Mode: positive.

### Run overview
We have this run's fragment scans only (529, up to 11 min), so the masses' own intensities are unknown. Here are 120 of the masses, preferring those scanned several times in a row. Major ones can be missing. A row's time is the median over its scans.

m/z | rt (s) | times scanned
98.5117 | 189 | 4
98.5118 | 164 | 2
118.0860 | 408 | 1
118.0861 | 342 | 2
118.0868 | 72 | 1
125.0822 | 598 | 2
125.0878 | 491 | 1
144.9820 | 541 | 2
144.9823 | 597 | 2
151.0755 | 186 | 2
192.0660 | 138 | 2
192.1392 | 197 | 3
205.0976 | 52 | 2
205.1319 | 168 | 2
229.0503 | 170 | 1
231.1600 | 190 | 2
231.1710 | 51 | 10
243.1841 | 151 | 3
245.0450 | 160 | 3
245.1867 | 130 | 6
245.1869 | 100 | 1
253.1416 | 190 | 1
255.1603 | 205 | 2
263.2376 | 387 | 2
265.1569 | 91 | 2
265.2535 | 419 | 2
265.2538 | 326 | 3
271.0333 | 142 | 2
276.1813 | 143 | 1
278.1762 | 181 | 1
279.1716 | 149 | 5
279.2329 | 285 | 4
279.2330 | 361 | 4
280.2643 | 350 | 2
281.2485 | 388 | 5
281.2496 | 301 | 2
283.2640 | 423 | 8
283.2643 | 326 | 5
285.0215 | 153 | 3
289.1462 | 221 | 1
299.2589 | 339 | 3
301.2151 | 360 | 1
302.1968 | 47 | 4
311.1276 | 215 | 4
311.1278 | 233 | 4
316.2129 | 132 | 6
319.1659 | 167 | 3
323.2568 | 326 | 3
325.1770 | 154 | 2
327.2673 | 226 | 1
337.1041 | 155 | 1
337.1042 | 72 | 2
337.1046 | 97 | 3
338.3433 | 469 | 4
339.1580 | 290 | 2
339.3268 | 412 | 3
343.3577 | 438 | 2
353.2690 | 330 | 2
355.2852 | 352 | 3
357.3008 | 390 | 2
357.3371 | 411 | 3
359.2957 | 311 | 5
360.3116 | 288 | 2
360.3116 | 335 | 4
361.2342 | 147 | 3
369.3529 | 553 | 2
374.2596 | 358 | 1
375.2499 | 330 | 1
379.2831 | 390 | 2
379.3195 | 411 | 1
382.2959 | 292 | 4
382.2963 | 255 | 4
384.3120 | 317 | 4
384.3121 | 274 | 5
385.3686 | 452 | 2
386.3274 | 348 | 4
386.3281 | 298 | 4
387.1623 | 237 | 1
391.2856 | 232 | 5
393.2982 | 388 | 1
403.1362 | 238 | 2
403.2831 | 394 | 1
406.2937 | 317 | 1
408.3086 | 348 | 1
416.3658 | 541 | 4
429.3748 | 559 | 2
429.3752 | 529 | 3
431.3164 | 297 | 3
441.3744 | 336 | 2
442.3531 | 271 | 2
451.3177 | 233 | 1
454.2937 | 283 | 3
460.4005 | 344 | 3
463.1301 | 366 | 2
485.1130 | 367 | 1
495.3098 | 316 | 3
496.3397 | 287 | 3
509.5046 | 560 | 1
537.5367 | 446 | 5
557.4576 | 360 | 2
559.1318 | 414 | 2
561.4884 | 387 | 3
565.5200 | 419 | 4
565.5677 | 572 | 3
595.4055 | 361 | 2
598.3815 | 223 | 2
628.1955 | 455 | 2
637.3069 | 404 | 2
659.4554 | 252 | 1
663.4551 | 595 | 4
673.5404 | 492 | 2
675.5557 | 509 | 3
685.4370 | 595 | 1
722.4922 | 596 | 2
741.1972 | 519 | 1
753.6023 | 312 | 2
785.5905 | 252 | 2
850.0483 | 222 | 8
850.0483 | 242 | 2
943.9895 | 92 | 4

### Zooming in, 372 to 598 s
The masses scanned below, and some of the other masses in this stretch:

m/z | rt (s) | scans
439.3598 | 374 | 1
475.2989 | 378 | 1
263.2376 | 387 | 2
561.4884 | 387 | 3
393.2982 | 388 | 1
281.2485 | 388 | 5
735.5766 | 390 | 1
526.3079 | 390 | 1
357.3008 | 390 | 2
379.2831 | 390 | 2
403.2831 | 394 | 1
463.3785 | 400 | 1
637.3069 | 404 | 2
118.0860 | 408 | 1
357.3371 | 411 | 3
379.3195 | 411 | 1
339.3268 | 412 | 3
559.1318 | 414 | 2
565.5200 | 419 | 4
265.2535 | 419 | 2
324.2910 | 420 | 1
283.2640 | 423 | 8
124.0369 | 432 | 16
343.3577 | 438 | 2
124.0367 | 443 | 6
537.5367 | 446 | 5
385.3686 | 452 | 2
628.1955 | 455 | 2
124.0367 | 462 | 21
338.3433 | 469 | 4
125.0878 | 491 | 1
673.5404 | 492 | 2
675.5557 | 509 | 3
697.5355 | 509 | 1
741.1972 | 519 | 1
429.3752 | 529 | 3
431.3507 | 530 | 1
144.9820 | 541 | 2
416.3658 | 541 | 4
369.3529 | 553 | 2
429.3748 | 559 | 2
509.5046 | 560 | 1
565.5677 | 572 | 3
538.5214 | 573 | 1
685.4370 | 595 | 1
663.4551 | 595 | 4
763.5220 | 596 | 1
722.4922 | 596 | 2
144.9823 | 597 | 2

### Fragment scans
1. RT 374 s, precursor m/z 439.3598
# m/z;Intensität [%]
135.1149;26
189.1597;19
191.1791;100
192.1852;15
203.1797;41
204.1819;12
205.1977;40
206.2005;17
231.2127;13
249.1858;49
Best ion formula, uncertain: C30H47O2+.
Fragment ions: 191.1791: C14H23+ | 203.1797: C15H23+ | 249.1858: C16H25O2+

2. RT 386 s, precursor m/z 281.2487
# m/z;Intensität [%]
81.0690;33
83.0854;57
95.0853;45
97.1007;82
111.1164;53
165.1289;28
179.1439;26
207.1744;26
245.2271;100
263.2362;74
C18H33O2+; most likely C18H32O2 as [M+H]+. No structure assigned.
Fragment ions: 81.0690: C6H9+ | 83.0854: C6H11+ | 95.0853: C7H11+ | 97.1007: C7H13+ | 111.1164: C8H15+ | 179.1439: C12H19O+ | 207.1744: C14H23O+ (loss of C4H10O) | 245.2271: C18H29+ (loss of 2 H2O) | 263.2362: C18H31O+ (loss of H2O)

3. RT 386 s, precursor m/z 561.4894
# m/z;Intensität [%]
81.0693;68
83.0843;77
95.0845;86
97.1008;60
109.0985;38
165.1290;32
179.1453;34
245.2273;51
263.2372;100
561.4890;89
Appears at about the same time as scan 2, and together they fit one molecule, C18H32O2, as [M+H]+ there and [2M+H]+ here. That would make the ion C36H65O4+.
Fragment ions: 81.0693: C6H9+ | 95.0845: C7H11+ | 97.1008: C7H13+ | 245.2273: C18H29+ | 263.2372: C18H31O+ | 561.4890: C36H65O4+ precursor

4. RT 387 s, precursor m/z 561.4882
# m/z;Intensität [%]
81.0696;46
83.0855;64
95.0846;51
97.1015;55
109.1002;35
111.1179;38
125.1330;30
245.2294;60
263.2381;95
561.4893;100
Comes out with scan 2, and the two masses fit one molecule, C18H32O2, as [M+H]+ there and [2M+H]+ here. That would make the ion C36H65O4+.
Fragment ions: 81.0696: C6H9+ | 83.0855: C6H11+ | 95.0846: C7H11+ | 97.1015: C7H13+ | 109.1002: C8H13+ | 125.1330: C9H17+ | 263.2381: C18H31O+ | 561.4893: C36H65O4+ precursor

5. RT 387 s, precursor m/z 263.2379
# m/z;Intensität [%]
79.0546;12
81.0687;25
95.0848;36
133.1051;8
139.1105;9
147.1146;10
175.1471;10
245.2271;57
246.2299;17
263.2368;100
Comes out with scan 2, and together they fit one molecule, C18H32O2, as [M+H]+ there and [M+H-H2O]+ here. The ion is then C18H31O+.
Fragment ions: 79.0546: C6H7+ | 81.0687: C6H9+ | 95.0848: C7H11+ | 139.1105: C9H15O+ | 175.1471: C13H19+ (loss of C5H12O) | 245.2271: C18H29+ (loss of H2O) | 263.2368: C18H31O+ precursor

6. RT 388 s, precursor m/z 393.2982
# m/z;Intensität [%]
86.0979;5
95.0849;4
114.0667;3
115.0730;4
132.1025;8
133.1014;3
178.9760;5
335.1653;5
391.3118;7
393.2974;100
Small ions: 133.1014 C10H13+, 132.1025 C6H14NO2+, 95.0849 C7H11+. No formula scored well. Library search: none.

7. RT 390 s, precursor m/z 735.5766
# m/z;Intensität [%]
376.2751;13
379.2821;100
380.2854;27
Ion formula C42H80NaO8+; adduct and structure open.

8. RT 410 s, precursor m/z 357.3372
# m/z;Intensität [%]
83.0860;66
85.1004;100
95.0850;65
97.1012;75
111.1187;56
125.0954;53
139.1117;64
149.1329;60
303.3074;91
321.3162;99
C22H45O3+; most likely C22H44O3 as [M+H]+. No structure assigned.
Structure candidates for C22H44O3 [M+H]+, most likely first: 22-hydroxydocosanoate, O=C(O)CCCCCCCCCCCCCCCCCCCCCO 0.31 | 9-hydroxydocosanoic acid, CCCCCCCCCCCCCC(O)CCCCCCCC(=O)O 0.03 | none of these 0.66
Fragment ions: 83.0860: C6H11+ | 85.1004: C6H13+ | 95.0850: C7H11+ | 97.1012: C7H13+ | 125.0954: C8H13O+ | 139.1117: C9H15O+ | 149.1329: C11H17+ | 321.3162: C22H41O+ (loss of 2 H2O)

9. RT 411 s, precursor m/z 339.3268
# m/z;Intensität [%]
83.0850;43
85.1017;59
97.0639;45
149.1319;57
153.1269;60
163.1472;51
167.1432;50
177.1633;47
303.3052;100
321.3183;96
Ion formula C22H43O2+; adduct and structure open. Likely class: Fatty Acyls.
Fragment ions: 83.0850: C6H11+ | 85.1017: C6H13+ | 97.0639: C6H9O+ | 149.1319: C11H17+ | 153.1269: C10H17O+ | 163.1472: C12H19+ | 167.1432: C11H19O+ | 177.1633: C13H21+ | 303.3052: C22H39+ (loss of 2 H2O)

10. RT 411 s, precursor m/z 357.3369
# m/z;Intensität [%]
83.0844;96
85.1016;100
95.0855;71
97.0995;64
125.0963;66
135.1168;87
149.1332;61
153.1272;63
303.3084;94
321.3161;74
Ion formula C22H45O3+; adduct and structure open. This ion alone may not settle the call.
Fragment ions: 83.0844: C6H11+ | 85.1016: C6H13+ | 95.0855: C7H11+ | 125.0963: C8H13O+ | 135.1168: C10H15+ | 149.1332: C11H17+ | 153.1272: C10H17O+ | 321.3161: C22H41O+ (loss of 2 H2O)

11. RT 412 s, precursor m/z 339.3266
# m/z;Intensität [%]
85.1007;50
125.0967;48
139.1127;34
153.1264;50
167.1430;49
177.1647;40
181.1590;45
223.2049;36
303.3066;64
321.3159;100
Ion formula C22H43O2+; adduct and structure open.
Fragment ions: 85.1007: C6H13+ | 125.0967: C8H13O+ | 153.1264: C10H17O+ | 167.1430: C11H19O+ | 177.1647: C13H21+ | 181.1590: C12H21O+ | 223.2049: C15H27O+ | 321.3159: C22H41O+ (loss of H2O)

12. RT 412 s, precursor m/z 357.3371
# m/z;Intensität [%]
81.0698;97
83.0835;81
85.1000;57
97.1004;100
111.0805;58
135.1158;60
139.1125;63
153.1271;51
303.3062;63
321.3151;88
Level 3: related to the [M+H]+ ion of 16-hydroxypalmitic acid, O=C(O)CCCCCCCCCCCCCCCO, with +C6H12 (+84.0939 Da). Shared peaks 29, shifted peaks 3. Ion C22H45O3+, neutral C22H44O3. The formula is firmer than the structure.
Fragment ions: 81.0698: C6H9+ | 85.1000: C6H13+ | 97.1004: C7H13+ | 111.0805: C7H11O+ | 135.1158: C10H15+ | 139.1125: C9H15O+ | 153.1271: C10H17O+ | 303.3062: C22H39+ (loss of 3 H2O) | 321.3151: C22H41O+ (loss of 2 H2O)

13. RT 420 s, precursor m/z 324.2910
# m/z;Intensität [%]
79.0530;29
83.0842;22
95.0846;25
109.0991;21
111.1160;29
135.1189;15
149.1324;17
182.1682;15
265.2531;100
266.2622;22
Small ions: 149.1324 C11H17+, 111.1160 C8H15+. Ranked ion formulas (unconfirmed): C20H38NO2+ 0.31. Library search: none.

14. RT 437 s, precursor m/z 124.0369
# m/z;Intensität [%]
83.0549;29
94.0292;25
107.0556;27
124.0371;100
Best ion formula, uncertain: C4H7NNaO2+. This scan alone may not settle the call.

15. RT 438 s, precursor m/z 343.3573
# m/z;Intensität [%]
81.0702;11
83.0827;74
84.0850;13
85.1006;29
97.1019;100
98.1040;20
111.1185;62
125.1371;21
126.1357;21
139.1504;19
Best ion formula, uncertain: C22H47O2+. This scan alone may not settle the call. Some main peaks are unassigned, so the spectrum may be mixed.

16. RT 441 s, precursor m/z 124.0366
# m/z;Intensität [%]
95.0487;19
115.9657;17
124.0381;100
Best ion formula, uncertain: C4H7NNaO2+. This scan alone may not settle the call.

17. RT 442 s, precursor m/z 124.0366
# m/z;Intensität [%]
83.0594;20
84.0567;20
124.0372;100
Best ion formula, uncertain: C4H7NNaO2+. This scan alone may not settle the call.

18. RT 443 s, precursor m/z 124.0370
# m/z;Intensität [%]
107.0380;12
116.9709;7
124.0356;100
Best ion formula, uncertain: C4H7NNaO2+. This scan alone may not settle the call.

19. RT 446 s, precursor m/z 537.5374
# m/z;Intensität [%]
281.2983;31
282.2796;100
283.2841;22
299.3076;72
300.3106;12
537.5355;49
Ion formula C34H69N2O2+; adduct and structure open. This scan alone may not settle the call.

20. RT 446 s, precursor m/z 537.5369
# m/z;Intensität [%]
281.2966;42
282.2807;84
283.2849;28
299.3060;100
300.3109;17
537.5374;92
[M+H]+ of C34H68N2O2; a weak lead is N-[2-(hexadecanoylamino)ethyl]hexadecanamide, CCCCCCCCCCCCCCCC(=O)NCCNC(=O)CCCCCCCCCCCCCCC or something close to it. Likely class: Fatty Acyls.
Fragment ions: 281.2966: C18H37N2+ | 282.2807: C18H36NO+ | 299.3060: C18H39N2O+ | 537.5374: C34H69N2O2+ precursor

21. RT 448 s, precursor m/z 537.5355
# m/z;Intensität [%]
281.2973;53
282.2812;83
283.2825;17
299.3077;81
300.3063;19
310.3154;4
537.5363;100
Ion formula C34H69N2O2+; adduct and structure open. This scan alone may not settle the call.

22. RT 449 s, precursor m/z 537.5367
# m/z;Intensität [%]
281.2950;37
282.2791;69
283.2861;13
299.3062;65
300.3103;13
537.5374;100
[M+H]+ of C34H68N2O2; a weak lead is N-[2-(hexadecanoylamino)ethyl]hexadecanamide, CCCCCCCCCCCCCCCC(=O)NCCNC(=O)CCCCCCCCCCCCCCC or something close to it. Likely class: Fatty Acyls.
Fragment ions: 281.2950: C18H37N2+ | 282.2791: C18H36NO+ | 299.3062: C18H39N2O+ | 537.5374: C34H69N2O2+ precursor

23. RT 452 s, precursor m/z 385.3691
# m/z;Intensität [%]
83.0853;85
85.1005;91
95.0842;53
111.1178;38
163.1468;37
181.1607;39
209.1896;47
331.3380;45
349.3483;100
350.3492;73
Best ion formula, uncertain: C24H49O3+. This scan alone may not settle the call.

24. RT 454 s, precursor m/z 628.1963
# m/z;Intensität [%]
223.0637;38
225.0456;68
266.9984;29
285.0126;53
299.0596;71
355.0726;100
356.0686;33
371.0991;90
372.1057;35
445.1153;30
Likely siloxane background ion.

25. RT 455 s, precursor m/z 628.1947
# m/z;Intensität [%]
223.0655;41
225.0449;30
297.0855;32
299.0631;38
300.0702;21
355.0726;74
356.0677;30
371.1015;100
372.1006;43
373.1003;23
Likely siloxane background ion.

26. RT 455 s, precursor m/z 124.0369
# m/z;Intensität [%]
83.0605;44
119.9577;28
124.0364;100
Best ion formula, uncertain: C4H7NNaO2+. This scan alone may not settle the call.

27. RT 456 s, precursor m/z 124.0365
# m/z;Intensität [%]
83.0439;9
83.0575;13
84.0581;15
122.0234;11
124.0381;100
Best ion formula, uncertain: C4H7NNaO2+. This scan alone may not settle the call.

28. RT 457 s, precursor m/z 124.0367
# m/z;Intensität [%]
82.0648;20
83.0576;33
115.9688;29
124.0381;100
Best ion formula, uncertain: C4H7NNaO2+. This scan alone may not settle the call.

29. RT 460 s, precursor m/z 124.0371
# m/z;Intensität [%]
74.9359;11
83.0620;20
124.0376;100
Best ion formula, uncertain: C4H7NNaO2+. This scan alone may not settle the call.

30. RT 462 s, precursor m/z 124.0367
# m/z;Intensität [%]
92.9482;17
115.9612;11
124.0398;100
Best ion formula, uncertain: C4H7NNaO2+. This scan alone may not settle the call.

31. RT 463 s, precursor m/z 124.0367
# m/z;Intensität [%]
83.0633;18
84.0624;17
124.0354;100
Best ion formula, uncertain: C4H7NNaO2+. This scan alone may not settle the call.

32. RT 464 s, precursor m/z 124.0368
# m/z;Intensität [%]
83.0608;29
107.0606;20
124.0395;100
Best ion formula, uncertain: C4H7NNaO2+. This scan alone may not settle the call.

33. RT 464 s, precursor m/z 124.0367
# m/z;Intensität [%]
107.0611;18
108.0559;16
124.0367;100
Best ion formula, uncertain: C4H7NNaO2+. This scan alone may not settle the call.

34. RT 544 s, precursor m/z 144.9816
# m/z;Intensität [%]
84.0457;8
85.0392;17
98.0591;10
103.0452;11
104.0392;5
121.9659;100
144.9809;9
C2H7ClO3P+; most likely C2H6ClO3P as [M+H]+. No structure assigned. Some main peaks are unassigned, so the spectrum may be mixed.

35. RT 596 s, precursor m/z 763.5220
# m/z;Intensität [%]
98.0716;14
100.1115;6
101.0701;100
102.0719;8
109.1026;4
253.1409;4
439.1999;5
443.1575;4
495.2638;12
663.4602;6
Small ions: 101.0701 C4H9N2O+, 100.1115 C6H14N+. No formula scored well. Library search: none.

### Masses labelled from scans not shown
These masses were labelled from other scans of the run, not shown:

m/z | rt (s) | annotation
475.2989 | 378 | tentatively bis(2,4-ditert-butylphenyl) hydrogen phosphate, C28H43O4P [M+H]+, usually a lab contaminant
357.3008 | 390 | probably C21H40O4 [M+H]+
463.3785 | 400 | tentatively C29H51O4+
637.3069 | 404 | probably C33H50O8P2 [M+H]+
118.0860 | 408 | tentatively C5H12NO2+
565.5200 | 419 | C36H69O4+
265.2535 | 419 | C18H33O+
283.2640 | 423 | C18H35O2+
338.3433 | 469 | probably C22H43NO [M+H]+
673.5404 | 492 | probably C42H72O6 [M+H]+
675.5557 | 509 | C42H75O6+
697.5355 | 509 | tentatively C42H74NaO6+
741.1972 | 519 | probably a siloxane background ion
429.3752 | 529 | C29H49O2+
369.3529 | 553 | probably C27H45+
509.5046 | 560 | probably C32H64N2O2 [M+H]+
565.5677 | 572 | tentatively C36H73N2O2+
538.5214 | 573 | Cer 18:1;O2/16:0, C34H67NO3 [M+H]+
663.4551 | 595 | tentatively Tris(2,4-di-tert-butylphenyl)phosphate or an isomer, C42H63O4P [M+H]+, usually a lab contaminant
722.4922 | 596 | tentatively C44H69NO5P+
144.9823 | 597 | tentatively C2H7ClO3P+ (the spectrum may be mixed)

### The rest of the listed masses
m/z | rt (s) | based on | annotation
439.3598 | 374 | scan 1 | tentatively C30H47O2+
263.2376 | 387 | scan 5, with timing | probably [M+H-H2O]+ of the molecule that gives 281.2485 (C18H32O2)
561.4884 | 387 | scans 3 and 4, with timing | probably [2M+H]+ of the molecule that gives 281.2485 (C18H32O2)
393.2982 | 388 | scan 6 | unknown
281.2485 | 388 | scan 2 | probably C18H32O2 [M+H]+
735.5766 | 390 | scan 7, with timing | probably [2M+Na]+ of the molecule that gives 357.3008 (C21H40O4)
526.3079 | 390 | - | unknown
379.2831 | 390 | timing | probably [M+Na]+ of the molecule that gives 357.3008 (C21H40O4)
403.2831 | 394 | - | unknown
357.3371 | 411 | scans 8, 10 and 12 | probably C22H44O3 [M+H]+
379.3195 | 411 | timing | probably [M+Na]+ of the molecule that gives 357.3371 (C22H44O3)
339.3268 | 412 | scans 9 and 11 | C22H43O2+
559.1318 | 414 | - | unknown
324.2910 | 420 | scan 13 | unknown
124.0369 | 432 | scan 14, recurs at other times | tentatively C4H7NNaO2+ (perhaps background, or a peak's tail)
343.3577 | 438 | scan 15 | tentatively C22H47O2+ (the spectrum may be mixed)
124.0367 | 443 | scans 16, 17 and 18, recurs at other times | tentatively C4H7NNaO2+ (perhaps background, or a peak's tail)
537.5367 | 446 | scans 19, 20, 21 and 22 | tentatively N-[2-(hexadecanoylamino)ethyl]hexadecanamide or an isomer, C34H68N2O2 [M+H]+, usually a lab contaminant
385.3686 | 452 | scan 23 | tentatively C24H49O3+
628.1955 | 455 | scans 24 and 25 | probably a siloxane background ion
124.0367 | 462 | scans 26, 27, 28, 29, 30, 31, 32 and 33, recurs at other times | tentatively C4H7NNaO2+ (perhaps background, or a peak's tail)
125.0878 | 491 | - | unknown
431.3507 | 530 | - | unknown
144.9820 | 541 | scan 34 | probably C2H6ClO3P [M+H]+ (the spectrum may be mixed)
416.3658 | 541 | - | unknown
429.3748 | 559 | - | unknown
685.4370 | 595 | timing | probably [M+Na]+ of the molecule that gives 663.4551 (tentatively Tris(2,4-di-tert-butylphenyl)phosphate or an isomer), usually a lab contaminant
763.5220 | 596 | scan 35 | unknown

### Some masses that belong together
- At 388 s, 3 masses probably come from one molecule, C18H32O2: 281.2485 [M+H]+, 263.2376 [M+H-H2O]+ and 561.4884 [2M+H]+.
- At 390 s, 3 masses probably come from one molecule, C21H40O4: 357.3008 [M+H]+, 379.2831 [M+Na]+ and 735.5766 [2M+Na]+.
- At 411 s, 2 masses probably come from one molecule, C22H44O3: 357.3371 [M+H]+ and 379.3195 [M+Na]+.
- At 595 s, 2 masses probably come from one molecule, tentatively Tris(2,4-di-tert-butylphenyl)phosphate or an isomer (C42H63O4P), usually a lab contaminant: 663.4551 [M+H]+ and 685.4370 [M+Na]+.